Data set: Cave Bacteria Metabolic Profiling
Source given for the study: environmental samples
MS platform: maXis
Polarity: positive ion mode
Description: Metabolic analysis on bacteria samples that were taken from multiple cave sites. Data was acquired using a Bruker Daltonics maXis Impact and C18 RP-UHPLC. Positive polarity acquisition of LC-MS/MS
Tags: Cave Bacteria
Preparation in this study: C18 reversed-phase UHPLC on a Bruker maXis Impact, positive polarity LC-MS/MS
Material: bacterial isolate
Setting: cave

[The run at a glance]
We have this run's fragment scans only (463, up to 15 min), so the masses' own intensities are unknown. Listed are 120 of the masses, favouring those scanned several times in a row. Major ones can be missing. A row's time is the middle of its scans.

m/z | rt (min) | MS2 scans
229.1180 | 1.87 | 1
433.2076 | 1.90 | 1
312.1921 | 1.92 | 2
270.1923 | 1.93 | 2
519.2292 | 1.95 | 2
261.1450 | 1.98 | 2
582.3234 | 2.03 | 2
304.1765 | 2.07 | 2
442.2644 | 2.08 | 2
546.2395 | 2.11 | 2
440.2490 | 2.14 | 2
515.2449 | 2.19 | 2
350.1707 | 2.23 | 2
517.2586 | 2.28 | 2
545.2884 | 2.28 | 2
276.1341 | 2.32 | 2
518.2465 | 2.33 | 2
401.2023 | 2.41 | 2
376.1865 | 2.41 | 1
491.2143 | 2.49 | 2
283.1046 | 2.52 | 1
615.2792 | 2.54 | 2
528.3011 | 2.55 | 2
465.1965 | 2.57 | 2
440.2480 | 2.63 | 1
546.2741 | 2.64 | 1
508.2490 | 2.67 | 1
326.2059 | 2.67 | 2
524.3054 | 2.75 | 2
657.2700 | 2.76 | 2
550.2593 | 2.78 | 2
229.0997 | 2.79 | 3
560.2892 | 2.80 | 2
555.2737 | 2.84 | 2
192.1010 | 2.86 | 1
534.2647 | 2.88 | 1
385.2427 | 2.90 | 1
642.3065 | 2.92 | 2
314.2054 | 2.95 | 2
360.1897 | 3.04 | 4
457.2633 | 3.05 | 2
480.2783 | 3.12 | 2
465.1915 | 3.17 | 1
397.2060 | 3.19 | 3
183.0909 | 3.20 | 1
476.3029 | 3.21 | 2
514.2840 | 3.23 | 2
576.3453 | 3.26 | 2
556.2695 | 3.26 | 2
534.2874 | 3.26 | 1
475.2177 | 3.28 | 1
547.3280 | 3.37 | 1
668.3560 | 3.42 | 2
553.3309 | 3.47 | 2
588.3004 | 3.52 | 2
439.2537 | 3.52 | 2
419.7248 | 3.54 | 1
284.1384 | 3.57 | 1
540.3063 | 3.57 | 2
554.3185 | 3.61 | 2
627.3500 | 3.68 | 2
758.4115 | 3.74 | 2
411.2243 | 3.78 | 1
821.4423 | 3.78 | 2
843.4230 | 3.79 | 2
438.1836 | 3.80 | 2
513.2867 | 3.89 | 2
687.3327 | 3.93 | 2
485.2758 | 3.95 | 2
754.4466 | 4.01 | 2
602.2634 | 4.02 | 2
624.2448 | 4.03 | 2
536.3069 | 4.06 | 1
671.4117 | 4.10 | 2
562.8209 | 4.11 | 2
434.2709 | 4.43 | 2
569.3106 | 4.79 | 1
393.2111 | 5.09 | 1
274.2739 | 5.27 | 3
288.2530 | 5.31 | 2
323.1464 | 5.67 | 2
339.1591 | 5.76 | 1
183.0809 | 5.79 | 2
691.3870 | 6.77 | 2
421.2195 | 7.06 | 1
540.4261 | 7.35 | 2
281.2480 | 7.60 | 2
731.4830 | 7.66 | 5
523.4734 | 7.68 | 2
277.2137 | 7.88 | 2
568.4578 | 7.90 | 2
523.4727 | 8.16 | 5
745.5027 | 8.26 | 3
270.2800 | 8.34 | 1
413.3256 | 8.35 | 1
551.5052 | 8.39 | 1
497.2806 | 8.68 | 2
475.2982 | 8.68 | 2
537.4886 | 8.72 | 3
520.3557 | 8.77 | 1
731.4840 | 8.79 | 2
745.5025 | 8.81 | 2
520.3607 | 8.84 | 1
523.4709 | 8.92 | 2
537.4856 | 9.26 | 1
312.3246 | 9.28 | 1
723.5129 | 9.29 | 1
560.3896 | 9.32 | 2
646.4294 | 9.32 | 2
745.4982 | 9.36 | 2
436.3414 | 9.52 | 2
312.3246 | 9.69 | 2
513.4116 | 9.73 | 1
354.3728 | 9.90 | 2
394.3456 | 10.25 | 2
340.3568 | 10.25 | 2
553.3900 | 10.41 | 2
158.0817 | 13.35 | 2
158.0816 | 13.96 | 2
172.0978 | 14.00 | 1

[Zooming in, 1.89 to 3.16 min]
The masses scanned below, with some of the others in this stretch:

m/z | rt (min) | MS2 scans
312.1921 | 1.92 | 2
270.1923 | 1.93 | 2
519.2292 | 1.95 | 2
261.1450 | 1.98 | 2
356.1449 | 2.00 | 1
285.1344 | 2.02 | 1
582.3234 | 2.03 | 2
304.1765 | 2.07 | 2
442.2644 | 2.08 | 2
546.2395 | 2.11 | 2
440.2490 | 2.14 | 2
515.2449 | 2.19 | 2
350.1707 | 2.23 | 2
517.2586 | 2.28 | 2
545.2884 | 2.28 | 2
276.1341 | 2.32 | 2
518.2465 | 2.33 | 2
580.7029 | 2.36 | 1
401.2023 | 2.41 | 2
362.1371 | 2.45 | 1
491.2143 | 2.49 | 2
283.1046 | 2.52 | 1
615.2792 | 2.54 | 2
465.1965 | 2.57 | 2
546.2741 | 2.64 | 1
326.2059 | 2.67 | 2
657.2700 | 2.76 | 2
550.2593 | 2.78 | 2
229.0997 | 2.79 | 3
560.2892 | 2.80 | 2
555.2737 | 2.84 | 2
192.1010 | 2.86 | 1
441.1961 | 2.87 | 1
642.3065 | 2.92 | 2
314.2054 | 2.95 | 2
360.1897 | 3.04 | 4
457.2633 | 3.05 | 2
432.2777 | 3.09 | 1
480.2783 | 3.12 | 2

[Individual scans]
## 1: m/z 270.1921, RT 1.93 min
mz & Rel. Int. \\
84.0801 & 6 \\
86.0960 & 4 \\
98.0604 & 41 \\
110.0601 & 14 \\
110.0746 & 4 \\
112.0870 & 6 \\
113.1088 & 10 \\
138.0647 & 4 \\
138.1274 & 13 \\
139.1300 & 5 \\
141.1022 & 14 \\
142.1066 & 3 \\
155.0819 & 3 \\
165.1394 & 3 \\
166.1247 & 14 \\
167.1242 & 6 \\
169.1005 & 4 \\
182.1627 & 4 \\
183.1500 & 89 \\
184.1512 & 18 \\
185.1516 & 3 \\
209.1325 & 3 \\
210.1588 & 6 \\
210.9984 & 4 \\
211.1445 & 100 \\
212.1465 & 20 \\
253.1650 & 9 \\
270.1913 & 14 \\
Tentatively cyclo(L-Leu-Arg), CC(C)CC1NC(=O)C(CCCNC(=N)N)NC1=O or a related isomer (C12H23N5O2, [M+H]+). Likely class: Carboxylic acids and derivatives.
Structure candidates for C12H23N5O2 [M+H]+, most likely first: cyclo(L-Leu-Arg), CC(C)CC1NC(=O)C(CCCNC(=N)N)NC1=O: 0.44; CCC(C)C1NC(=O)C(CCCNC(=N)N)NC1=O (in silico): 0.07; other: 0.49

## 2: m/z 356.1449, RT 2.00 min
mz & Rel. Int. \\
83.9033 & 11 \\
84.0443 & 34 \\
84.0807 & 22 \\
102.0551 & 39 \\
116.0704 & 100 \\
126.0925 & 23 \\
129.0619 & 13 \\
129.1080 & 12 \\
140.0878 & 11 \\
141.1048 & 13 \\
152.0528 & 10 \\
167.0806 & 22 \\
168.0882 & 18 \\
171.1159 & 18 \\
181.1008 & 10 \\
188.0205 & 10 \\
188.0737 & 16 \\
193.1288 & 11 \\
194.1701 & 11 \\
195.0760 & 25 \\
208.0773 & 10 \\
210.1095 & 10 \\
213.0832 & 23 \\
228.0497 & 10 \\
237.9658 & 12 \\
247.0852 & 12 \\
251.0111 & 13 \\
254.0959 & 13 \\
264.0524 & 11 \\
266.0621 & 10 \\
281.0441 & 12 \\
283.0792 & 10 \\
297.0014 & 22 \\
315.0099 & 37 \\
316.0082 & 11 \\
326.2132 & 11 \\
Fragments with one fitting formula: 116.0704 C5H10NO2+, 102.0551 C4H8NO2+, 84.0807 C5H10N+. Possible markers: 84.0807 (lysine or pipecolate immonium). No confident formula. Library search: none.

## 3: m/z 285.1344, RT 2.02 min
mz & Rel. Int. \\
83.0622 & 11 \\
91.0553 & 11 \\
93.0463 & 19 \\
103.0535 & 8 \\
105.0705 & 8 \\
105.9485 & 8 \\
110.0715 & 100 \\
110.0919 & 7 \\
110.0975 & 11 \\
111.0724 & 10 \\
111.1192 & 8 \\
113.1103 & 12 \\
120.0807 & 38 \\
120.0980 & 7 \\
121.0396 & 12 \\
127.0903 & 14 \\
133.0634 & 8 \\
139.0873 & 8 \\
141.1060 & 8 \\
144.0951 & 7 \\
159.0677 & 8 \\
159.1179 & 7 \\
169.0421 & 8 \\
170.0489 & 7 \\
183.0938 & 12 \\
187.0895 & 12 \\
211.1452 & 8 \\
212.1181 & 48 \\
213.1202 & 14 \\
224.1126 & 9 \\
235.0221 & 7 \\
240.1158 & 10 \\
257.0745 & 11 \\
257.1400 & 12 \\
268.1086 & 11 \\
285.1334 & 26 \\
Losses from the precursor: NH3 to 268.1086, CO to 257.1400. Composition C15H17N4O2+; not identified further. Likely class: Carboxylic acids and derivatives. This scan alone may not settle the call.
Structure candidates, most likely first: CYCLO(-HIS-PHE), O=C1NC(Cc2cnc[nH]2)C(=O)NC1Cc1ccccc1 as [M+H]+: 0.44; Phe-his, NC(Cc1ccccc1)C(=O)NC(Cc1cnc[nH]1)C(=O)O as [M+H-H2O]+: 0.13; other: 0.43

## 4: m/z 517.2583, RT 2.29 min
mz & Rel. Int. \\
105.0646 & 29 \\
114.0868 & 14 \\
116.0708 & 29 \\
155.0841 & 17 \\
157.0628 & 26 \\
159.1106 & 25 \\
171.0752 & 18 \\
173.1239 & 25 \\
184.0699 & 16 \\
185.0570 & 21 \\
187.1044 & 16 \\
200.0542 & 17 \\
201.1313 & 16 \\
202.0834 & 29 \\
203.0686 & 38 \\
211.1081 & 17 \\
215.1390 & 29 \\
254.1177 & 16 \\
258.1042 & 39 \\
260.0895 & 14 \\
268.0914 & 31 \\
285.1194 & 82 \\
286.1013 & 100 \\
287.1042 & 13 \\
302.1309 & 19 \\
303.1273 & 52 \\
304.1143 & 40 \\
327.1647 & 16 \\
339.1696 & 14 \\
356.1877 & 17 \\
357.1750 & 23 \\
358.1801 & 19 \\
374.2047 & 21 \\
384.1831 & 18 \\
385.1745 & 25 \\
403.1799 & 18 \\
Ion C21H37N6O9+, likely [M+H]+ of C21H36N6O9; structure open. This scan alone may not settle the call.

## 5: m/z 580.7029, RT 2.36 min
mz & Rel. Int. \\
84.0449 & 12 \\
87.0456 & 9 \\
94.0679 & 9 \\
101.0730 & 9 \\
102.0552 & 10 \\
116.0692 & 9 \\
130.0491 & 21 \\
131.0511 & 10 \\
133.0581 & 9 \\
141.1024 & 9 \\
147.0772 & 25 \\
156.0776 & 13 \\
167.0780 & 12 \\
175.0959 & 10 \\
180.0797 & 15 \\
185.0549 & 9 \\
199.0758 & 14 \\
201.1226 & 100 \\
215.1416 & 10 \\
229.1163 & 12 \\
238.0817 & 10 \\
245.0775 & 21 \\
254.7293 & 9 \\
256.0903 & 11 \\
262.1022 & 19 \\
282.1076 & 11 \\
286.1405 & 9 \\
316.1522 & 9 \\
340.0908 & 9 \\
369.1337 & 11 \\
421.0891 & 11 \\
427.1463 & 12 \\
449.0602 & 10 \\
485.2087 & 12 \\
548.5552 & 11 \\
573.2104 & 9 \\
Fragments with one fitting formula: 116.0692 C5H10NO2+, 102.0552 C4H8NO2+, 87.0456 C4H7O2+, 84.0449 C4H6NO+. No confident formula. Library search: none.

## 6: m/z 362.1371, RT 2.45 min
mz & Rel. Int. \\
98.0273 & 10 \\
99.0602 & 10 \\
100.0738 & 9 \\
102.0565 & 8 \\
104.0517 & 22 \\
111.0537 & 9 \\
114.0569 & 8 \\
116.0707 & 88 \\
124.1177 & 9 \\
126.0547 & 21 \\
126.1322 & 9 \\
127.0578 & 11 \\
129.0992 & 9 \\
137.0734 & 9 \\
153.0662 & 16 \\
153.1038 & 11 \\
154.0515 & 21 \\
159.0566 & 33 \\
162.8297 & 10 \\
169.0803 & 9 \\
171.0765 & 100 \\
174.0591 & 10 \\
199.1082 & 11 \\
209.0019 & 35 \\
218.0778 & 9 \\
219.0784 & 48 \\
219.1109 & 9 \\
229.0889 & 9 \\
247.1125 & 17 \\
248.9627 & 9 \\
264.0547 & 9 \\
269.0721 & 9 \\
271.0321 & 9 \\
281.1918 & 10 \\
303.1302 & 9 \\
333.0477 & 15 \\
Losses from the precursor: C8H13NO5 to 159.0566. Fragments with one fitting formula: 116.0707 C5H10NO2+, 114.0569 C5H8NO2+, 102.0565 C4H8NO2+. No confident formula. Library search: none.

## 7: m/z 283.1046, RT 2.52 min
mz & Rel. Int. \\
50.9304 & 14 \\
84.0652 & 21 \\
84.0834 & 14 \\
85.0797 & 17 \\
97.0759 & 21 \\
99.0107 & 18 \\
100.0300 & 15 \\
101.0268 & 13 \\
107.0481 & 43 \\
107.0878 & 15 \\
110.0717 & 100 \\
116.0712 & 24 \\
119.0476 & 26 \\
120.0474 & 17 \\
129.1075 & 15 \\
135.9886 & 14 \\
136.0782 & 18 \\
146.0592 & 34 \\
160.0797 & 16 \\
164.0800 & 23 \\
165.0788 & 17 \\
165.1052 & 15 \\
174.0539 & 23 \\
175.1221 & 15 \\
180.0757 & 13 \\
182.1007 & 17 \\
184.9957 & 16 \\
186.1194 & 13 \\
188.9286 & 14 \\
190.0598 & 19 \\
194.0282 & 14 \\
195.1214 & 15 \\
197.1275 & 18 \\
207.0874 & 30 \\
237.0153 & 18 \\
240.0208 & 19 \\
Best ion formula, uncertain: C14H16N2NaO3+. This ion alone may not settle the call.

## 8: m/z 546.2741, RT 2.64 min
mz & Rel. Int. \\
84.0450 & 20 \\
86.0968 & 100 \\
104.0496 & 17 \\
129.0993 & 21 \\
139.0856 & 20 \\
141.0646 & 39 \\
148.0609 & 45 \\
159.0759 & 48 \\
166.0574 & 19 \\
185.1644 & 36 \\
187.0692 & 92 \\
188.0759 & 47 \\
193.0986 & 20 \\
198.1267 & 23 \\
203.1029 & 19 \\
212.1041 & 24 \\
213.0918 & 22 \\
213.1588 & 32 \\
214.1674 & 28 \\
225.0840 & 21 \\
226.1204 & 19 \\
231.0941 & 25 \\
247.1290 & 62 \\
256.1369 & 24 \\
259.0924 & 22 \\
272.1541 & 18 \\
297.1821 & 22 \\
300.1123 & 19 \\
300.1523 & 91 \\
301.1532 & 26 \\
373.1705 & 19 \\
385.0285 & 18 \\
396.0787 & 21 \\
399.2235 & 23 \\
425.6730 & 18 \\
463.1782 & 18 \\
Ion C23H40N5O10+, likely [M+H]+ of C23H39N5O10; structure open. This scan alone may not settle the call.

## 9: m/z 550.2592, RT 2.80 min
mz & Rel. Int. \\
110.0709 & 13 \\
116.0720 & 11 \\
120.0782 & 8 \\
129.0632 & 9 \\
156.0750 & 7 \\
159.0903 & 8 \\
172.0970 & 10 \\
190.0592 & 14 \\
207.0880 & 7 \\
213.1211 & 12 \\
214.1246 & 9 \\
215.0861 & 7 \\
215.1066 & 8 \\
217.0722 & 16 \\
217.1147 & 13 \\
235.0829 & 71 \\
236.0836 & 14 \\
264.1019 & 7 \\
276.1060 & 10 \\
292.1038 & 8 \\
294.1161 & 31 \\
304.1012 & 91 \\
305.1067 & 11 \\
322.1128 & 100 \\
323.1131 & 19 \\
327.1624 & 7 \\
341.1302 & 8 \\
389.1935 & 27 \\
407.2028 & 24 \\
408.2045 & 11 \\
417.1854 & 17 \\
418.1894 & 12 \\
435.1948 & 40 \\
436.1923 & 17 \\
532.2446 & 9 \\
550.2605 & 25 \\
Ion C24H36N7O8+, likely [M+H]+ of C24H35N7O8; structure open. This scan alone may not settle the call.

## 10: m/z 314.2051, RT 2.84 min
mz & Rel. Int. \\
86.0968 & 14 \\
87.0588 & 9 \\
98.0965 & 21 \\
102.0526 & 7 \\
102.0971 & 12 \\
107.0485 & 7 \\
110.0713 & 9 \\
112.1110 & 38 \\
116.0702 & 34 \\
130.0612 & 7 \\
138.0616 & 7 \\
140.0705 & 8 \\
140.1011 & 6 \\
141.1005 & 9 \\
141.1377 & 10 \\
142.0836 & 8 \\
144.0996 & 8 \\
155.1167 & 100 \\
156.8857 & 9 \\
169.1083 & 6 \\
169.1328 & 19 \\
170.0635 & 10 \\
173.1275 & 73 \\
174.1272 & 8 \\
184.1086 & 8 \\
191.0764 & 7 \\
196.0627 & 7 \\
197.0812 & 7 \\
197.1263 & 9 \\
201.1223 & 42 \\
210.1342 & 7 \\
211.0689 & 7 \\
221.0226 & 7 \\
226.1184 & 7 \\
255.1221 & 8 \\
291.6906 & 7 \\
Composition C15H28N3O4+; not identified further. Likely class: Carboxylic acids and derivatives. This scan alone may not settle the call.

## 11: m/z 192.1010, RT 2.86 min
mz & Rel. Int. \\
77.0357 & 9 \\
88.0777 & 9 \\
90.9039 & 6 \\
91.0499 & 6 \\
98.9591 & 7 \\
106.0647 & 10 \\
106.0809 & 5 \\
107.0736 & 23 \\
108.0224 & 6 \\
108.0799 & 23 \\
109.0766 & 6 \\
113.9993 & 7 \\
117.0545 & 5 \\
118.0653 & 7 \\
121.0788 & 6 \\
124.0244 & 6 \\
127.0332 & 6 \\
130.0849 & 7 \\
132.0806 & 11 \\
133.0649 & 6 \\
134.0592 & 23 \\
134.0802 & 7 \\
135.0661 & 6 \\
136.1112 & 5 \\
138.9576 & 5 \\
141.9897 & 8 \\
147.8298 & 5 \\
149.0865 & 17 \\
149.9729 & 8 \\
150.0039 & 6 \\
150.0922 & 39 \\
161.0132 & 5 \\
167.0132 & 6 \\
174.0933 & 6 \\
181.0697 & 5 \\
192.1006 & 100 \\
Losses from the precursor: C2H2O to 150.0922, C2H4O2 to 132.0806. Assigned product ions: 150.0922 C9H12NO+, 134.0592 C8H8NO+, 132.0806 C9H10N+, 108.0799 C7H10N+. Composition C11H14NO2+; not identified further.

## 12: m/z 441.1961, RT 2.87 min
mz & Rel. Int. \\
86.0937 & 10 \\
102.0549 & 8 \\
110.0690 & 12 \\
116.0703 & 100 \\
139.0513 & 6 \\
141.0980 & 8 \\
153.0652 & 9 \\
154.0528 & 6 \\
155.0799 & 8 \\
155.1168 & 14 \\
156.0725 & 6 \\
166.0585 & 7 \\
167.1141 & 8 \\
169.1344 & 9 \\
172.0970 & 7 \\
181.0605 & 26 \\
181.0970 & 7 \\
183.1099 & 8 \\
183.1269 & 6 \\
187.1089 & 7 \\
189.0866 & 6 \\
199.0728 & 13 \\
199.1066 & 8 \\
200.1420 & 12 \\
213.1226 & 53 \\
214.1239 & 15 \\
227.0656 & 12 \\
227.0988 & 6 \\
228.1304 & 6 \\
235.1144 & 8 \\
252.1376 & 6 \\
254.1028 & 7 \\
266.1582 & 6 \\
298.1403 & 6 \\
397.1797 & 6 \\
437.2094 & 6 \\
Fragments with one fitting formula: 116.0703 C5H10NO2+, 102.0549 C4H8NO2+. No confident formula. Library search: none.

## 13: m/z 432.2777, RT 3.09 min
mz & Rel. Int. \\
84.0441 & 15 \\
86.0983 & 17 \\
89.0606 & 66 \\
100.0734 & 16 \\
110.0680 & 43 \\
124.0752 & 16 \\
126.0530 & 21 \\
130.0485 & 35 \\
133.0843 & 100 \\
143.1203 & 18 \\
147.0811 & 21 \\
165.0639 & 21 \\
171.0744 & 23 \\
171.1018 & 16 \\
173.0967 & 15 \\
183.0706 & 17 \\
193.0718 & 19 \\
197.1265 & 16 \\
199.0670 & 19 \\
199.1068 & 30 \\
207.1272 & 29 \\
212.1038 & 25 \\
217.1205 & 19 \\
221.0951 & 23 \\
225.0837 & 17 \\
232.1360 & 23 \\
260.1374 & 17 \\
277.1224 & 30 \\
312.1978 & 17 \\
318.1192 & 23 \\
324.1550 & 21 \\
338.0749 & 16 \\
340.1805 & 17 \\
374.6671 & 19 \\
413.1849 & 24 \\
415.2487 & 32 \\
Losses from the precursor: NH3 to 415.2487. Composition C18H42NO10+; not identified further. This scan alone may not settle the call.

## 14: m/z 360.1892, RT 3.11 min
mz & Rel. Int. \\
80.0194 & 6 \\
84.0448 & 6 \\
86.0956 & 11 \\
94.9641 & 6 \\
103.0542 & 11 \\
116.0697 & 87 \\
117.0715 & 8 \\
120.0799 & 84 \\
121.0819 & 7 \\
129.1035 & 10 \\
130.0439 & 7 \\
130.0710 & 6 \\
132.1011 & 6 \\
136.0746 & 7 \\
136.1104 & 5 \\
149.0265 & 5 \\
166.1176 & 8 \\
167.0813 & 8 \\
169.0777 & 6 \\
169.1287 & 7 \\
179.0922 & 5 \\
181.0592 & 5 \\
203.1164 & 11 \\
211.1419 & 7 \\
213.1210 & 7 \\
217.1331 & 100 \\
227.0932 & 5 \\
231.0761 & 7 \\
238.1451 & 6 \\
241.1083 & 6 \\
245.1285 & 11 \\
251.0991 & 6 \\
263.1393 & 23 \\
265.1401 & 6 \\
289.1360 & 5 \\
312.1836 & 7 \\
Tentatively Pro-Phe-Pro, O=C(NC(Cc1ccccc1)C(=O)N1CCCC1C(=O)O)C1CCCN1 or a related isomer (C19H25N3O4, [M+H]+). Likely class: Polypeptides.

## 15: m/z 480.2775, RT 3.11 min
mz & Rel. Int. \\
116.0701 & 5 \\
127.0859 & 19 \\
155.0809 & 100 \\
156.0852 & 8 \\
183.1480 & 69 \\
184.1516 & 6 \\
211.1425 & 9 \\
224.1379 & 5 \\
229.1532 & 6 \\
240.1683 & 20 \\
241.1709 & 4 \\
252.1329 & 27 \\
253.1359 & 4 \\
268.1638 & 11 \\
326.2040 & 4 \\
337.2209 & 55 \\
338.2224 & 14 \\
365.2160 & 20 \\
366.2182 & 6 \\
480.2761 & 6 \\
Tentatively CCC(C)C(NC(=O)C1CCCN1C(=O)CNC(=O)C1CCCN1)C(=O)N1CCCC1C(=O)O or a related isomer (C23H37N5O6, [M+H]+). Likely class: Polypeptides.

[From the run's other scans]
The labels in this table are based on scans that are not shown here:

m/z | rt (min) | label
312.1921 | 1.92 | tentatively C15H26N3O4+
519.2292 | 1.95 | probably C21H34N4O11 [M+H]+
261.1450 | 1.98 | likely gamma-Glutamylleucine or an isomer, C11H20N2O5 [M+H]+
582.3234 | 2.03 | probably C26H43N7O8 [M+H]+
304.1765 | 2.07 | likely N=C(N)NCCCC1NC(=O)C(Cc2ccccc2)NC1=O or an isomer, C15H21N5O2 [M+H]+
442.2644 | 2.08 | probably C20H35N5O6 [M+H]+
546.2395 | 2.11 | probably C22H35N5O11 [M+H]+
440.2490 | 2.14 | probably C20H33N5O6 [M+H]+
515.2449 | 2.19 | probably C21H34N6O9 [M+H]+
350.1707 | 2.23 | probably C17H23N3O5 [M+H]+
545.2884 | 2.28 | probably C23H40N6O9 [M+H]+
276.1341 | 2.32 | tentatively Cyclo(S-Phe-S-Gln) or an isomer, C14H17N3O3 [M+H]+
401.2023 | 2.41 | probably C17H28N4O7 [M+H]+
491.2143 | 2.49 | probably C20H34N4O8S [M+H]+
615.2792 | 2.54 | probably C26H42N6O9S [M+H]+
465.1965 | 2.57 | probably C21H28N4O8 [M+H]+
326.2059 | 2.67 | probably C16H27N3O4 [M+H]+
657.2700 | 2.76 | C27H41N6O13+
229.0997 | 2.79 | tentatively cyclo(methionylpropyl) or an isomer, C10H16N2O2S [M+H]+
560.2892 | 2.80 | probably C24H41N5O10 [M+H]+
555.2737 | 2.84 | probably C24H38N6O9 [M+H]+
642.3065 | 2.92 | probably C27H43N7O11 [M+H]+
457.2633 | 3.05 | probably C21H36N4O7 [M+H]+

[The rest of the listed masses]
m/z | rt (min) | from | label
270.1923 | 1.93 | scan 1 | tentatively cyclo(L-Leu-Arg) or an isomer, C12H23N5O2 [M+H]+
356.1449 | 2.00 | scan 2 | unlabelled
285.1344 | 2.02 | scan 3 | probably C15H17N4O2+
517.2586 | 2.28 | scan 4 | probably C21H36N6O9 [M+H]+
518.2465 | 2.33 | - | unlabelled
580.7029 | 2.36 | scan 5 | unlabelled
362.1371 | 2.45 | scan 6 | unlabelled
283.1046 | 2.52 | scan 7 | tentatively C14H16N2NaO3+
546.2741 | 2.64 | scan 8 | probably C23H39N5O10 [M+H]+
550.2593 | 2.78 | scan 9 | probably C24H35N7O8 [M+H]+
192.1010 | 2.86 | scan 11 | probably C11H14NO2+
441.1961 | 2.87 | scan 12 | unlabelled
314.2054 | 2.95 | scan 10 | probably C15H28N3O4+
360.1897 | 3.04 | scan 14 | tentatively Pro-Phe-Pro or an isomer, C19H25N3O4 [M+H]+
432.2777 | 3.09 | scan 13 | probably C18H42NO10+
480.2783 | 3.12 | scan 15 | tentatively CCC(C)C(NC(=O)C1CCCN1C(=O)CNC(=O)C1CCCN1)C(=O)N1CCCC1C(=O)O or an isomer, C23H37N5O6 [M+H]+